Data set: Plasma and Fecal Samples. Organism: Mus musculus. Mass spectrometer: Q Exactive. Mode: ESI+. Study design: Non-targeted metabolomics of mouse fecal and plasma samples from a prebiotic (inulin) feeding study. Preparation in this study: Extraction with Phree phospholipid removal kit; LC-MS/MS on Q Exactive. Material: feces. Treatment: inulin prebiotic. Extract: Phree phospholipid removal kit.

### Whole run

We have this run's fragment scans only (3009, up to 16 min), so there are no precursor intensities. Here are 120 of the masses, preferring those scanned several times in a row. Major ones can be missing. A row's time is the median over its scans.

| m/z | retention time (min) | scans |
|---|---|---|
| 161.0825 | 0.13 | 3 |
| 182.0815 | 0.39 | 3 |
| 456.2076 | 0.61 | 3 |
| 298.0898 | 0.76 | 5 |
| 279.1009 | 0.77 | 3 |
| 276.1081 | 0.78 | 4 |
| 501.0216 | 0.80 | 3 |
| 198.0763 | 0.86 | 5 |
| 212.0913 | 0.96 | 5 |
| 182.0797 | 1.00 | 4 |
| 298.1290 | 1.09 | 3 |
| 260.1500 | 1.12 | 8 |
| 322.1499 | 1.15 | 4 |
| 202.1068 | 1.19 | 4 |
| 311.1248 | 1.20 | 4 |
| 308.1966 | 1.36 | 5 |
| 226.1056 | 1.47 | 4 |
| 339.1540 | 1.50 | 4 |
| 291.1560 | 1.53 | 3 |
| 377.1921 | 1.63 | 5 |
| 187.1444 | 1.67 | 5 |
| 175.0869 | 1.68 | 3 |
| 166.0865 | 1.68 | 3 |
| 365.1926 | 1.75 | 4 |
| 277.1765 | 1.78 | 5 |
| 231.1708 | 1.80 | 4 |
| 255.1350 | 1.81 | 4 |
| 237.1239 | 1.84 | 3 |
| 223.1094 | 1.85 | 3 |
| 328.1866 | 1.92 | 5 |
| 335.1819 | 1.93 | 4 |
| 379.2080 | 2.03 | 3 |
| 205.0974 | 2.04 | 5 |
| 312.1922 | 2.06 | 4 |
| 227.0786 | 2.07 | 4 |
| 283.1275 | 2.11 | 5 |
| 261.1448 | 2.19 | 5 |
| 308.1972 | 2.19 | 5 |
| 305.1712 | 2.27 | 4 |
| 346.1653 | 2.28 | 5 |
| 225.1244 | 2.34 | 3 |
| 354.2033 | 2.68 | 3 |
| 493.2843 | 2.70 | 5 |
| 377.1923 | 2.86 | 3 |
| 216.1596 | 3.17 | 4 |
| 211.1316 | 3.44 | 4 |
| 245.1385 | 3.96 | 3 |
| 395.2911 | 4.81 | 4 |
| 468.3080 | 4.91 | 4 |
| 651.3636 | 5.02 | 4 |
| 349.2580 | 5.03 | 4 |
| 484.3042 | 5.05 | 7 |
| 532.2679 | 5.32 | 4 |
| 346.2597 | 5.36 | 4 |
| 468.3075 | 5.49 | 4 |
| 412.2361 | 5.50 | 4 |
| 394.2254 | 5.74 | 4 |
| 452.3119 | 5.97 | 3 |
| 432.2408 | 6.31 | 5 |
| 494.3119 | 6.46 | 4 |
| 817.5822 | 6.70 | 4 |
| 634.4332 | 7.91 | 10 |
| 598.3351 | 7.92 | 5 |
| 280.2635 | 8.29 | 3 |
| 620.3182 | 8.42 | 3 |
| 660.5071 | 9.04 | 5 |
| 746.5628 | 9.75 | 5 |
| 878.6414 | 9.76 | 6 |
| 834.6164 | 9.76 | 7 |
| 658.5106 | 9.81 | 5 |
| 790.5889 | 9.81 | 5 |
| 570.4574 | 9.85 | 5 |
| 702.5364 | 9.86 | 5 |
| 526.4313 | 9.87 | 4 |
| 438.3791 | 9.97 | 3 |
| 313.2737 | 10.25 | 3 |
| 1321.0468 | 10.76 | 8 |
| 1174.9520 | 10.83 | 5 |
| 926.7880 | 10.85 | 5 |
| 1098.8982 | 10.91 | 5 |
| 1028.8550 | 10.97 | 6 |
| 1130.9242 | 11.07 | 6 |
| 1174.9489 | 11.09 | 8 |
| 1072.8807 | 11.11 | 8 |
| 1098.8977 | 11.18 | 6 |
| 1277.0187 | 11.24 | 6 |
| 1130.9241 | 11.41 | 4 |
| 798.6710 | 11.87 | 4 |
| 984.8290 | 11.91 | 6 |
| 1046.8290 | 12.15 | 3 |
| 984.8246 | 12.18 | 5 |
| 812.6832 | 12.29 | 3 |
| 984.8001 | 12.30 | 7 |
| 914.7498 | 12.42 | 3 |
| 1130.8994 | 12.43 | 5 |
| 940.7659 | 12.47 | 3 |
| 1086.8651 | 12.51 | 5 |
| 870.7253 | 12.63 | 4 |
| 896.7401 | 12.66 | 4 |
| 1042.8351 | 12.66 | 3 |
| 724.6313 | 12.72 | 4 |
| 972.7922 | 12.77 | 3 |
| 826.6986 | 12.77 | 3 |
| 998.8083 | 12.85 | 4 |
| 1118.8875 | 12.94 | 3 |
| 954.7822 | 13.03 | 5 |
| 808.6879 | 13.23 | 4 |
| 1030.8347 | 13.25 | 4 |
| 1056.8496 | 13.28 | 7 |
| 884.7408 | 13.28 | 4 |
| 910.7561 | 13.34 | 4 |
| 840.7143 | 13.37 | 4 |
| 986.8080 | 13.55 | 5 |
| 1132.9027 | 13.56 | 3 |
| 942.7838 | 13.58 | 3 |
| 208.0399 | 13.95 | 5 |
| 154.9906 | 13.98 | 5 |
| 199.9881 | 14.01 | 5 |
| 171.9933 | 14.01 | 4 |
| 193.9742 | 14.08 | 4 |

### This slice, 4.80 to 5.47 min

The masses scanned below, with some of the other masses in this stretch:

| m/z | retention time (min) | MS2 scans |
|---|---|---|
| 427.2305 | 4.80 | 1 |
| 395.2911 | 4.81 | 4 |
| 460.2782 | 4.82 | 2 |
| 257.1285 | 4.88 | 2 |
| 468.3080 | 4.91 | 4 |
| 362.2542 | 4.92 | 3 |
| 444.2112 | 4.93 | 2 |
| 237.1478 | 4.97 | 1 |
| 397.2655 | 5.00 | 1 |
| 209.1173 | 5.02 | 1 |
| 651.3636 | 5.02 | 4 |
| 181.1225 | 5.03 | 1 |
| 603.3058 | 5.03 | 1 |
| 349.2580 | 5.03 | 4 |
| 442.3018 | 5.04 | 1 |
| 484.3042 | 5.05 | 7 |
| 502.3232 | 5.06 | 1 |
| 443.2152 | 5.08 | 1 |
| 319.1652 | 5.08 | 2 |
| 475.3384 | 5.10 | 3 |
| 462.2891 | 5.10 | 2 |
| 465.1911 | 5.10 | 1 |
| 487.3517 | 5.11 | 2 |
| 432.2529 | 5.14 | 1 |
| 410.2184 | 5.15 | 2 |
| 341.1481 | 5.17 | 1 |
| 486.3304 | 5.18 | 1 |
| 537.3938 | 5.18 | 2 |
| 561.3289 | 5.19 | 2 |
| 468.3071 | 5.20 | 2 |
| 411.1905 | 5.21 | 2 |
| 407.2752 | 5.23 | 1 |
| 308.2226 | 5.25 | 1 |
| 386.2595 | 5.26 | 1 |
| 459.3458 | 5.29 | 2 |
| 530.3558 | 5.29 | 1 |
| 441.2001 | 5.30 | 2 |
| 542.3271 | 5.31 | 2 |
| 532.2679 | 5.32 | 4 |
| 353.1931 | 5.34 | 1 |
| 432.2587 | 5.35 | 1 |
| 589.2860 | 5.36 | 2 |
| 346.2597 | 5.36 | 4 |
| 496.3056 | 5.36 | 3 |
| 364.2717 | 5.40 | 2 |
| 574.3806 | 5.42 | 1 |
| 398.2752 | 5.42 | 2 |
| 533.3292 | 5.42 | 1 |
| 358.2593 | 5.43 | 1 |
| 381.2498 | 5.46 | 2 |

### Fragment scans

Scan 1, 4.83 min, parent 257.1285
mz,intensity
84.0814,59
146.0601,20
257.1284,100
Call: Ion formula C15H17N2O2+; adduct and structure open.
Fragment ions: 257.1284 C15H17N2O2+ precursor | 146.0601 C9H8NO+ | 84.0814 C5H10N+

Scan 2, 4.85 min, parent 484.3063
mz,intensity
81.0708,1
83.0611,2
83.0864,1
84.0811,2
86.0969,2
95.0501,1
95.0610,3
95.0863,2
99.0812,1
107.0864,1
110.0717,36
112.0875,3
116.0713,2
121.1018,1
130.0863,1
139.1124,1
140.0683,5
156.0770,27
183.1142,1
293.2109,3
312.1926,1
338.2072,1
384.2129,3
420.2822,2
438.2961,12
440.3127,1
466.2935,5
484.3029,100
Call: By mass alone: 156.0770 C6H10N3O2+, 116.0713 C5H10NO2+, 95.0610 C5H7N2+, 86.0969 C5H12N+, 84.0811 C5H10N+, 83.0611 C4H7N2+.

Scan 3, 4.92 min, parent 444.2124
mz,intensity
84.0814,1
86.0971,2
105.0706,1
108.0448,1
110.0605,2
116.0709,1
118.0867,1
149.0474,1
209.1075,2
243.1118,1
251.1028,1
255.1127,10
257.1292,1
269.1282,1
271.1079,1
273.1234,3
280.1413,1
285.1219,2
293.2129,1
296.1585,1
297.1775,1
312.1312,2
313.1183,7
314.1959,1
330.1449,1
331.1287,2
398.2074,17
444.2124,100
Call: [M+H]+ of C23H29N3O6; a weak lead is CC(C)CC(NC(Cc1cncn1C(Cc1ccccc1)C1=COCO1)C(=O)O)C(=O)O or something close to it. Likely class: Carboxylic acids and derivatives.
Fragment ions: 444.2124 C23H30N3O6+ precursor | 398.2074 C22H28N3O4+ | 331.1287 C17H19N2O5+ | 313.1183 C17H17N2O4+ | 312.1312 C14H20N2O6+• | 285.1219 C13H19NO6+• | 273.1234 C15H17N2O3+ | 271.1079 C15H15N2O3+ | 269.1282 C16H17N2O2+ | 255.1127 C15H15N2O2+ | 209.1075 C14H13N2+ | 116.0709 C5H10NO2+ | 110.0605 C6H8NO+ | 105.0706 C8H9+ | 86.0971 C5H12N+ | 84.0814 C5H10N+

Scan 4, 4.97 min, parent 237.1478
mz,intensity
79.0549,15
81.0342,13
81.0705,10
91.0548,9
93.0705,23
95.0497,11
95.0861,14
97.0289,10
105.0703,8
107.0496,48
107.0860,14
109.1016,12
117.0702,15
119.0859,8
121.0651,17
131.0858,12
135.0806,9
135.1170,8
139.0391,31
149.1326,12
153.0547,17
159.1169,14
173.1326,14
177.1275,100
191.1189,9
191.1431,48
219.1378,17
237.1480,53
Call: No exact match. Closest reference: 3a-hydroxy-3,5a,9-trimethyl-2H,3H,3aH,4H,5H,5aH,6H,7H,8H,9bH-naphtho[1,2-b]furan-2-one, CC1=C2C3OC(=O)C(C)C3(O)CCC2(C)CCC1 ([M+H]+ 251.1642), shifted by -14.0157 (-CH2). (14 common, 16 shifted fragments) Likely C14H20O3, observed as [M+H]+. Treat the relationship as a lead only.
Fragment ions: 237.1480 C14H21O3+ precursor | 219.1378 C14H19O2+ | 191.1431 C13H19O+ | 177.1275 C12H17O+ | 173.1326 C13H17+ | 159.1169 C12H15+ | 149.1326 C11H17+ | 135.1170 C10H15+ | 135.0806 C9H11O+ | 131.0858 C10H11+ | 121.0651 C8H9O+ | 119.0859 C9H11+ | 117.0702 C9H9+ | 109.1016 C8H13+ | 107.0860 C8H11+ | 107.0496 C7H7O+ | 105.0703 C8H9+ | 95.0861 C7H11+ | 95.0497 C6H7O+ | 93.0705 C7H9+ | 91.0548 C7H7+ | 81.0705 C6H9+ | 81.0342 C5H5O+ | 79.0549 C6H7+

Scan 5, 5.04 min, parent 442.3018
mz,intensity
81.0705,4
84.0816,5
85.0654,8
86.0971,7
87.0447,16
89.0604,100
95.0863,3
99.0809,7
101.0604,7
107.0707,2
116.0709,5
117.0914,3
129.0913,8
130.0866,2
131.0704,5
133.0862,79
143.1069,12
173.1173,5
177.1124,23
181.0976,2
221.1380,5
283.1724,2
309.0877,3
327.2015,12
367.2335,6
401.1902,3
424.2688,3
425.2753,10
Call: Precursor ion composition C20H44NO9+; no structure assigned.
Fragment ions: 425.2753 C20H41O9+ | 367.2335 C17H35O8+ | 327.2015 C14H31O8+ | 221.1380 C10H21O5+ | 177.1124 C8H17O4+ | 173.1173 C9H17O3+ | 143.1069 C8H15O2+ | 133.0862 C6H13O3+ | 131.0704 C6H11O3+ | 129.0913 C7H13O2+ | 101.0604 C5H9O2+ | 99.0809 C6H11O+ | 89.0604 C4H9O2+ | 87.0447 C4H7O2+ | 85.0654 C5H9O+

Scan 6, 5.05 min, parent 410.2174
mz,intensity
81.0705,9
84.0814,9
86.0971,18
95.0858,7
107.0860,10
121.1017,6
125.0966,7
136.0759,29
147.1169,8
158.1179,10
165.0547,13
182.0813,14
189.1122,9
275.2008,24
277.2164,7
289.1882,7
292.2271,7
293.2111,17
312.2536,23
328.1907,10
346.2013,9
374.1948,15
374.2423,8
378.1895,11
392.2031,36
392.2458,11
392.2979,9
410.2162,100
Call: Best ion formula, uncertain: C21H32NO7+.
Fragment ions: 410.2162 C21H32NO7+ precursor | 346.2013 C20H28NO4+ | 328.1907 C20H26NO3+ | 293.2111 C18H29O3+ | 292.2271 C18H30NO2+ | 277.2164 C18H29O2+ | 275.2008 C18H27O2+ | 189.1122 C9H17O4+ | 182.0813 C9H12NO3+ | 165.0547 C9H9O3+ | 158.1179 C8H16NO2+ | 147.1169 C11H15+ | 136.0759 C8H10NO+ | 125.0966 C8H13O+ | 121.1017 C9H13+ | 107.0860 C8H11+ | 95.0858 C7H11+ | 86.0971 C5H12N+ | 84.0814 C5H10N+ | 81.0705 C6H9+

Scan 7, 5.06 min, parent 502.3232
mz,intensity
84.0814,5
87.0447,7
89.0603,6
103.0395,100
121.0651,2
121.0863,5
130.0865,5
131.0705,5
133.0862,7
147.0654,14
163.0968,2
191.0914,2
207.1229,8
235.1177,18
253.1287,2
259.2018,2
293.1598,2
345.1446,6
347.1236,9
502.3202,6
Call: Likely formula C22H44O11 ([M+NH4]+, ion C22H48NO11+).
Ranked candidates for C22H44O11 [M+NH4]+: 34% CC(C)(C)OC(=O)COCCOCCOCCOCCOCCOCCOCCOCCO | 6% COCCOCCOCCOCCOCCOCCOCCOCCOCC(=O)OC(C)C (in silico) | 60% none of these
Fragment ions: 502.3202 C22H48NO11+ precursor | 235.1177 C10H19O6+ | 207.1229 C9H19O5+ | 147.0654 C6H11O4+ | 133.0862 C6H13O3+ | 131.0705 C6H11O3+ | 121.0863 C5H13O3+ | 103.0395 C4H7O3+ | 89.0603 C4H9O2+ | 87.0447 C4H7O2+

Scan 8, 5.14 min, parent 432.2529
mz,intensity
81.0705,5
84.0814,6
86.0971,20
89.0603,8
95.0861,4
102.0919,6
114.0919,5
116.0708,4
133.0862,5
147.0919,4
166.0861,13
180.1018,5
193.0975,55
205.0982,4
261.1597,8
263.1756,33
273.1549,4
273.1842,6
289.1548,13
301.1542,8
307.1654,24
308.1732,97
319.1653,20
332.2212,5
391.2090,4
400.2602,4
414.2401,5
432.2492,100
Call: By mass alone: 114.0919 C6H12NO+, 102.0919 C5H12NO+, 89.0603 C4H9O2+, 86.0971 C5H12N+, 84.0814 C5H10N+. Often a marker: 86.0971 (leucine or isoleucine immonium); isomers are possible.

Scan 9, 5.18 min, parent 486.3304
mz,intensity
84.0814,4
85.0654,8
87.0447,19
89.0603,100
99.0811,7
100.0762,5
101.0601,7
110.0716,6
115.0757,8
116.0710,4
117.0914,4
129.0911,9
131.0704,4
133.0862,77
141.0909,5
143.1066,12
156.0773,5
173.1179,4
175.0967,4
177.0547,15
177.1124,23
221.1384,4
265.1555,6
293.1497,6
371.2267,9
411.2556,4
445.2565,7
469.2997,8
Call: Likely formula C22H44O10 ([M+NH4]+, ion C22H48NO10+).
Fragment ions: 469.2997 C22H45O10+ | 371.2267 C16H35O9+ | 221.1384 C10H21O5+ | 177.1124 C8H17O4+ | 177.0547 C10H9O3+ | 173.1179 C9H17O3+ | 143.1066 C8H15O2+ | 141.0909 C8H13O2+ | 133.0862 C6H13O3+ | 131.0704 C6H11O3+ | 129.0911 C7H13O2+ | 117.0914 C6H13O2+ | 115.0757 C6H11O2+ | 101.0601 C5H9O2+ | 99.0811 C6H11O+ | 89.0603 C4H9O2+ | 87.0447 C4H7O2+ | 85.0654 C5H9O+

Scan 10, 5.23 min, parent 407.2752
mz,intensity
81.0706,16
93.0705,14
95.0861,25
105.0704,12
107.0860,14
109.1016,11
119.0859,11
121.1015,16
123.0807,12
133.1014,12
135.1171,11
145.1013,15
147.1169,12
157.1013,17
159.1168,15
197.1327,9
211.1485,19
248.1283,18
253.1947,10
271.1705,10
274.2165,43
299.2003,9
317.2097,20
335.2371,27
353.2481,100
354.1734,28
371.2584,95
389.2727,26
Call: By mass alone: 159.1168 C12H15+, 157.1013 C12H13+, 147.1169 C11H15+, 145.1013 C11H13+, 135.1171 C10H15+, 133.1014 C10H13+, 123.0807 C8H11O+, 121.1015 C9H13+, 119.0859 C9H11+, 109.1016 C8H13+, 107.0860 C8H11+, 105.0704 C8H9+, 95.0861 C7H11+, 93.0705 C7H9+, 81.0706 C6H9+.

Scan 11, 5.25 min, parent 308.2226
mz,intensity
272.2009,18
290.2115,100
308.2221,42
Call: Likely formula C18H29NO3 ([M+H]+, ion C18H30NO3+).
Fragment ions: 308.2221 C18H30NO3+ precursor | 290.2115 C18H28NO2+ | 272.2009 C18H26NO+

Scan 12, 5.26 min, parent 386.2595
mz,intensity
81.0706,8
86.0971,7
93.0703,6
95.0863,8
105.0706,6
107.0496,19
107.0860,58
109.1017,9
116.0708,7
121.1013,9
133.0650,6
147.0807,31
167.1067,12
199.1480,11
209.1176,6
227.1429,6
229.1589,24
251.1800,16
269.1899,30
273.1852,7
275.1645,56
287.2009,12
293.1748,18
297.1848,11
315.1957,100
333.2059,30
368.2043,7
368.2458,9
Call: By mass alone: 121.1013 C9H13+, 116.0708 C5H10NO2+, 109.1017 C8H13+, 107.0860 C8H11+, 107.0496 C7H7O+, 105.0706 C8H9+, 95.0863 C7H11+, 93.0703 C7H9+, 86.0971 C5H12N+, 81.0706 C6H9+.

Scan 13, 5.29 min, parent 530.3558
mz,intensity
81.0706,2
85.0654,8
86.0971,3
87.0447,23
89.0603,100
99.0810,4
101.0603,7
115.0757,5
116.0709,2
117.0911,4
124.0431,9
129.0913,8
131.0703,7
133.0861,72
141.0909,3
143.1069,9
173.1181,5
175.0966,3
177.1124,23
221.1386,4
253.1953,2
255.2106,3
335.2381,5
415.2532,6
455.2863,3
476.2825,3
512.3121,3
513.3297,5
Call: Likely formula C24H48O11 ([M+NH4]+, ion C24H52NO11+). Likely class: Organooxygen compounds.
Fragment ions: 513.3297 C24H49O11+ | 415.2532 C18H39O10+ | 177.1124 C8H17O4+ | 173.1181 C9H17O3+ | 143.1069 C8H15O2+ | 133.0861 C6H13O3+ | 131.0703 C6H11O3+ | 129.0913 C7H13O2+ | 115.0757 C6H11O2+ | 101.0603 C5H9O2+ | 99.0810 C6H11O+ | 89.0603 C4H9O2+ | 87.0447 C4H7O2+ | 85.0654 C5H9O+

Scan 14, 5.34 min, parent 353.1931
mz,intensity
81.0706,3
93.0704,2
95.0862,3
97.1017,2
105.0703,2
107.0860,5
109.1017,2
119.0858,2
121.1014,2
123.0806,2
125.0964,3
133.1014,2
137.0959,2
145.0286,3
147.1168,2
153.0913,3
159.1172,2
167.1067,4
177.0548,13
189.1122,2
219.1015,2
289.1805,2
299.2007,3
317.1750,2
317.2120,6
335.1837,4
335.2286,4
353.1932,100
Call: Precursor loses H2O to 335.1837. By mass alone: 159.1172 C12H15+, 147.1168 C11H15+, 133.1014 C10H13+, 125.0964 C8H13O+, 123.0806 C8H11O+, 121.1014 C9H13+, 119.0858 C9H11+, 109.1017 C8H13+, 107.0860 C8H11+, 105.0703 C8H9+, 97.1017 C7H13+, 95.0862 C7H11+, 93.0704 C7H9+, 81.0706 C6H9+.

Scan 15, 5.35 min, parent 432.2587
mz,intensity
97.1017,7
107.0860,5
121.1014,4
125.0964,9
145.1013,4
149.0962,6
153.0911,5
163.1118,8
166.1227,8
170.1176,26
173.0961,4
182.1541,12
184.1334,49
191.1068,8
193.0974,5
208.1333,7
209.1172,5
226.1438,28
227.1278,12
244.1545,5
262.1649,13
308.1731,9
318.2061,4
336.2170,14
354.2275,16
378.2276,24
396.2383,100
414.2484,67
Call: Formula C21H37NO8 ([M+H]+), rings plus double bonds: 4. No structure assigned.
Fragment ions: 414.2484 C21H36NO7+ | 396.2383 C21H34NO6+ | 378.2276 C21H32NO5+ | 354.2275 C19H32NO5+ | 336.2170 C19H30NO4+ | 318.2061 C19H28NO3+ | 262.1649 C12H24NO5+ | 244.1545 C12H22NO4+ | 227.1278 C12H19O4+ | 226.1438 C12H20NO3+ | 209.1172 C12H17O3+ | 208.1333 C12H18NO2+ | 191.1068 C12H15O2+ | 184.1334 C10H18NO2+ | 182.1541 C11H20NO+ | 173.0961 C12H13O+ | 170.1176 C9H16NO2+ | 166.1227 C10H16NO+ | 163.1118 C11H15O+ | 153.0911 C9H13O2+ | 149.0962 C10H13O+ | 145.1013 C11H13+ | 125.0964 C8H13O+ | 121.1014 C9H13+ | 107.0860 C8H11+ | 97.1017 C7H13+

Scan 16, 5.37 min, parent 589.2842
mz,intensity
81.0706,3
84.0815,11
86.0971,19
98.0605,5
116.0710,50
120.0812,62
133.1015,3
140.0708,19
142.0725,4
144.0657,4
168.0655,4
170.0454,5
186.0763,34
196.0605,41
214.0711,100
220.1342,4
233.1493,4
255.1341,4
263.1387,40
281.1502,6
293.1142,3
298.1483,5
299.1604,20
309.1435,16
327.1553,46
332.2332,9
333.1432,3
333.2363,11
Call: By mass alone: 140.0708 C7H10NO2+, 120.0812 C8H10N+, 116.0710 C5H10NO2+, 98.0605 C5H8NO+, 86.0971 C5H12N+, 84.0815 C5H10N+. Often a marker: 120.0812 (phenylalanine immonium), 86.0971 (leucine or isoleucine immonium); isomers are possible.

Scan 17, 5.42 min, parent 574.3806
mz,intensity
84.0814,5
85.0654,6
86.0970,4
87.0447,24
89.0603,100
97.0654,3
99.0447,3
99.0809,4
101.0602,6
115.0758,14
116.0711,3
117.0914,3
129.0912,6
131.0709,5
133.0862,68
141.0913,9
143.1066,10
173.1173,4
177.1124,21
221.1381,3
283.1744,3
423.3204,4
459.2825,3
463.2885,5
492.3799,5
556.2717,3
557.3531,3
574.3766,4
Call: Likely formula C26H52O12 ([M+NH4]+, ion C26H56NO12+).
Fragment ions: 574.3766 C26H56NO12+ precursor | 177.1124 C8H17O4+ | 143.1066 C8H15O2+ | 141.0913 C8H13O2+ | 133.0862 C6H13O3+ | 131.0709 C6H11O3+ | 129.0912 C7H13O2+ | 115.0758 C6H11O2+ | 101.0602 C5H9O2+ | 99.0809 C6H11O+ | 89.0603 C4H9O2+ | 87.0447 C4H7O2+ | 85.0654 C5H9O+

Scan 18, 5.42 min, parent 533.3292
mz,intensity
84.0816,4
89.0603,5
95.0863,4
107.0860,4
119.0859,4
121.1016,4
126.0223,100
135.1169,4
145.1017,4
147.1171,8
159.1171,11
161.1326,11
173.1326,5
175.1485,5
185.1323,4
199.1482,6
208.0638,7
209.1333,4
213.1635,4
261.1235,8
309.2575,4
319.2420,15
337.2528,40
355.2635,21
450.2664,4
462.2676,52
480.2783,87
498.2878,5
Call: [M+NH4]+ of C26H45NO7S; best candidate, uncertain: taurohyocholic acid, CC(CCC(=O)NCCS(=O)(=O)O)C1CCC2C3C(O)C(O)C4CC(O)CCC4(C)C3CCC12C. Likely class: Steroids and steroid derivatives.
Ranked candidates for C26H45NO7S [M+NH4]+: 66% taurohyocholic acid, CC(CCC(=O)NCCS(=O)(=O)O)C1CCC2C3C(O)C(O)C4CC(O)CCC4(C)C3CCC12C | 5% CC(CCC(=O)NCCS(=O)(=O)O)C1CCC2C3(O)CCC4CC(O)CCC4(C)C3CC(O)C12C | 29% none of these
Fragment ions: 498.2878 C26H44NO6S+ | 480.2783 C26H42NO5S+ | 462.2676 C26H40NO4S+ | 355.2635 C24H35O2+ | 309.2575 C23H33+ | 261.1235 C14H17N2O3+ | 208.0638 C7H14NO4S+ | 199.1482 C15H19+ | 175.1485 C13H19+ | 173.1326 C13H17+ | 161.1326 C12H17+ | 159.1171 C12H15+ | 147.1171 C11H15+ | 145.1017 C11H13+ | 126.0223 C2H8NO3S+ | 95.0863 C7H11+ | 84.0816 C5H10N+

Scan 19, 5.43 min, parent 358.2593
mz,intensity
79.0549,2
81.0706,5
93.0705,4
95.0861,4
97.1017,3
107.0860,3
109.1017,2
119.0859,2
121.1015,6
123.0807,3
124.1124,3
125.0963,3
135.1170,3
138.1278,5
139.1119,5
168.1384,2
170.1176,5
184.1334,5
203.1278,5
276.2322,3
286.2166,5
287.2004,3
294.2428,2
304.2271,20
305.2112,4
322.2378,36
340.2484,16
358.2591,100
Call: Likely formula C19H35NO5 ([M+H]+, ion C19H36NO5+).
Fragment ions: 358.2591 C19H36NO5+ precursor | 340.2484 C19H34NO4+ | 322.2378 C19H32NO3+ | 305.2112 C19H29O3+ | 304.2271 C19H30NO2+ | 294.2428 C18H32NO2+ | 287.2004 C19H27O2+ | 286.2166 C19H28NO+ | 276.2322 C18H30NO+ | 203.1278 C10H19O4+ | 184.1334 C10H18NO2+ | 170.1176 C9H16NO2+ | 168.1384 C10H18NO+ | 139.1119 C9H15O+ | 138.1278 C9H16N+ | 135.1170 C10H15+ | 125.0963 C8H13O+ | 124.1124 C8H14N+ | 123.0807 C8H11O+ | 121.1015 C9H13+ | 119.0859 C9H11+ | 109.1017 C8H13+ | 107.0860 C8H11+ | 97.1017 C7H13+ | 95.0861 C7H11+ | 93.0705 C7H9+ | 81.0706 C6H9+ | 79.0549 C6H7+

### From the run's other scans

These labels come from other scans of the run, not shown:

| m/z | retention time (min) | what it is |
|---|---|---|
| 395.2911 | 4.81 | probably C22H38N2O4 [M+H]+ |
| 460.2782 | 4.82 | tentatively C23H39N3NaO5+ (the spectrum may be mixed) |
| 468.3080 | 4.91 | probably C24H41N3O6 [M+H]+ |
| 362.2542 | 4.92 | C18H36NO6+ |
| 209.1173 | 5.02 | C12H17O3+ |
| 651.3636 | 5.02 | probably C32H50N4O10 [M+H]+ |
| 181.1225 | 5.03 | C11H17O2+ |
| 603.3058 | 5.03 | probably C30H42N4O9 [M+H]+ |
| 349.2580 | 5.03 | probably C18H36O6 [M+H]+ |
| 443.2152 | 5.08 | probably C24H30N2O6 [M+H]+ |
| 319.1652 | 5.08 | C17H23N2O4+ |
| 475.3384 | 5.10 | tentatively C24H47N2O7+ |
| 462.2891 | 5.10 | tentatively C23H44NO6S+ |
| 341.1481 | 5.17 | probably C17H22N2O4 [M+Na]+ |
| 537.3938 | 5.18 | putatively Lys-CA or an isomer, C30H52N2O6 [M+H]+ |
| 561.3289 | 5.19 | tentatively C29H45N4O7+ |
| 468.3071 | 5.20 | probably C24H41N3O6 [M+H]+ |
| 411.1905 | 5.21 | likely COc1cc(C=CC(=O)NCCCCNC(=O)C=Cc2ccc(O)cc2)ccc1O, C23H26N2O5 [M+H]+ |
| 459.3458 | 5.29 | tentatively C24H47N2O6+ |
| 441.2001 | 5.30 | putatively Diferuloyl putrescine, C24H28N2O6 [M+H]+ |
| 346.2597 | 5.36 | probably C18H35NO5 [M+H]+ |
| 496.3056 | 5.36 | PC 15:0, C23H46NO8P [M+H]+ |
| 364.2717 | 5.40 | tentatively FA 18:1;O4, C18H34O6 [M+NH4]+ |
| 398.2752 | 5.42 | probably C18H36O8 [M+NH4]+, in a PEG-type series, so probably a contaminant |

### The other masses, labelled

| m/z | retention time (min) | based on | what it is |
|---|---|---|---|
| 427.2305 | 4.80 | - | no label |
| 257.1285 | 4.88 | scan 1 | C15H17N2O2+ |
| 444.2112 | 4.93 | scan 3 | tentatively CC(C)CC(NC(Cc1cncn1C(Cc1ccccc1)C1=COCO1)C(=O)O)C(=O)O or an isomer, C23H29N3O6 [M+H]+ |
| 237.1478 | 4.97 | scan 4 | probably C14H20O3 [M+H]+ |
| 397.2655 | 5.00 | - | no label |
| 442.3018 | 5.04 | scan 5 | C20H44NO9+, in a PEG-type series, so probably a contaminant |
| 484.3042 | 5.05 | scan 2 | no label |
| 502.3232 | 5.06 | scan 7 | probably C22H44O11 [M+NH4]+ |
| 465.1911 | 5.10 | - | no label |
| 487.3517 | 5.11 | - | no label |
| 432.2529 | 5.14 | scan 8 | no label |
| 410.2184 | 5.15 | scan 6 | tentatively C21H32NO7+ |
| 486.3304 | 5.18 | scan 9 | probably C22H44O10 [M+NH4]+, in a PEG-type series, so probably a contaminant |
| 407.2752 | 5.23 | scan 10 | no label |
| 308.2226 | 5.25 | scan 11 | probably C18H29NO3 [M+H]+ |
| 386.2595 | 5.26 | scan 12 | no label |
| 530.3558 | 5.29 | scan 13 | probably C24H48O11 [M+NH4]+, in a PEG-type series, so probably a contaminant |
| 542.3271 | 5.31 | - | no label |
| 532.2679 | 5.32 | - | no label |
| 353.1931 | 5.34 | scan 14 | no label |
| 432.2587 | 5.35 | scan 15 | probably C21H37NO8 [M+H]+ |
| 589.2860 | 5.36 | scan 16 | no label |
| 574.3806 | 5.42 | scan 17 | probably C26H52O12 [M+NH4]+, in a PEG-type series, so probably a contaminant |
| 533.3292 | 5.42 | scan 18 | tentatively taurohyocholic acid, C26H45NO7S [M+NH4]+ |
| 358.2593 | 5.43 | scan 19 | probably C19H35NO5 [M+H]+ |
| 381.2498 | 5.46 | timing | probably [M+H]+ of the molecule that gives 398.2752 (C18H36O8), in a PEG-type series, so probably a contaminant |

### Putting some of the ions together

- At 5.42 min, 2 masses probably come from one molecule, C18H36O8, in a PEG-type series, so probably a contaminant: 398.2752 [M+NH4]+ and 381.2498 [M+H]+.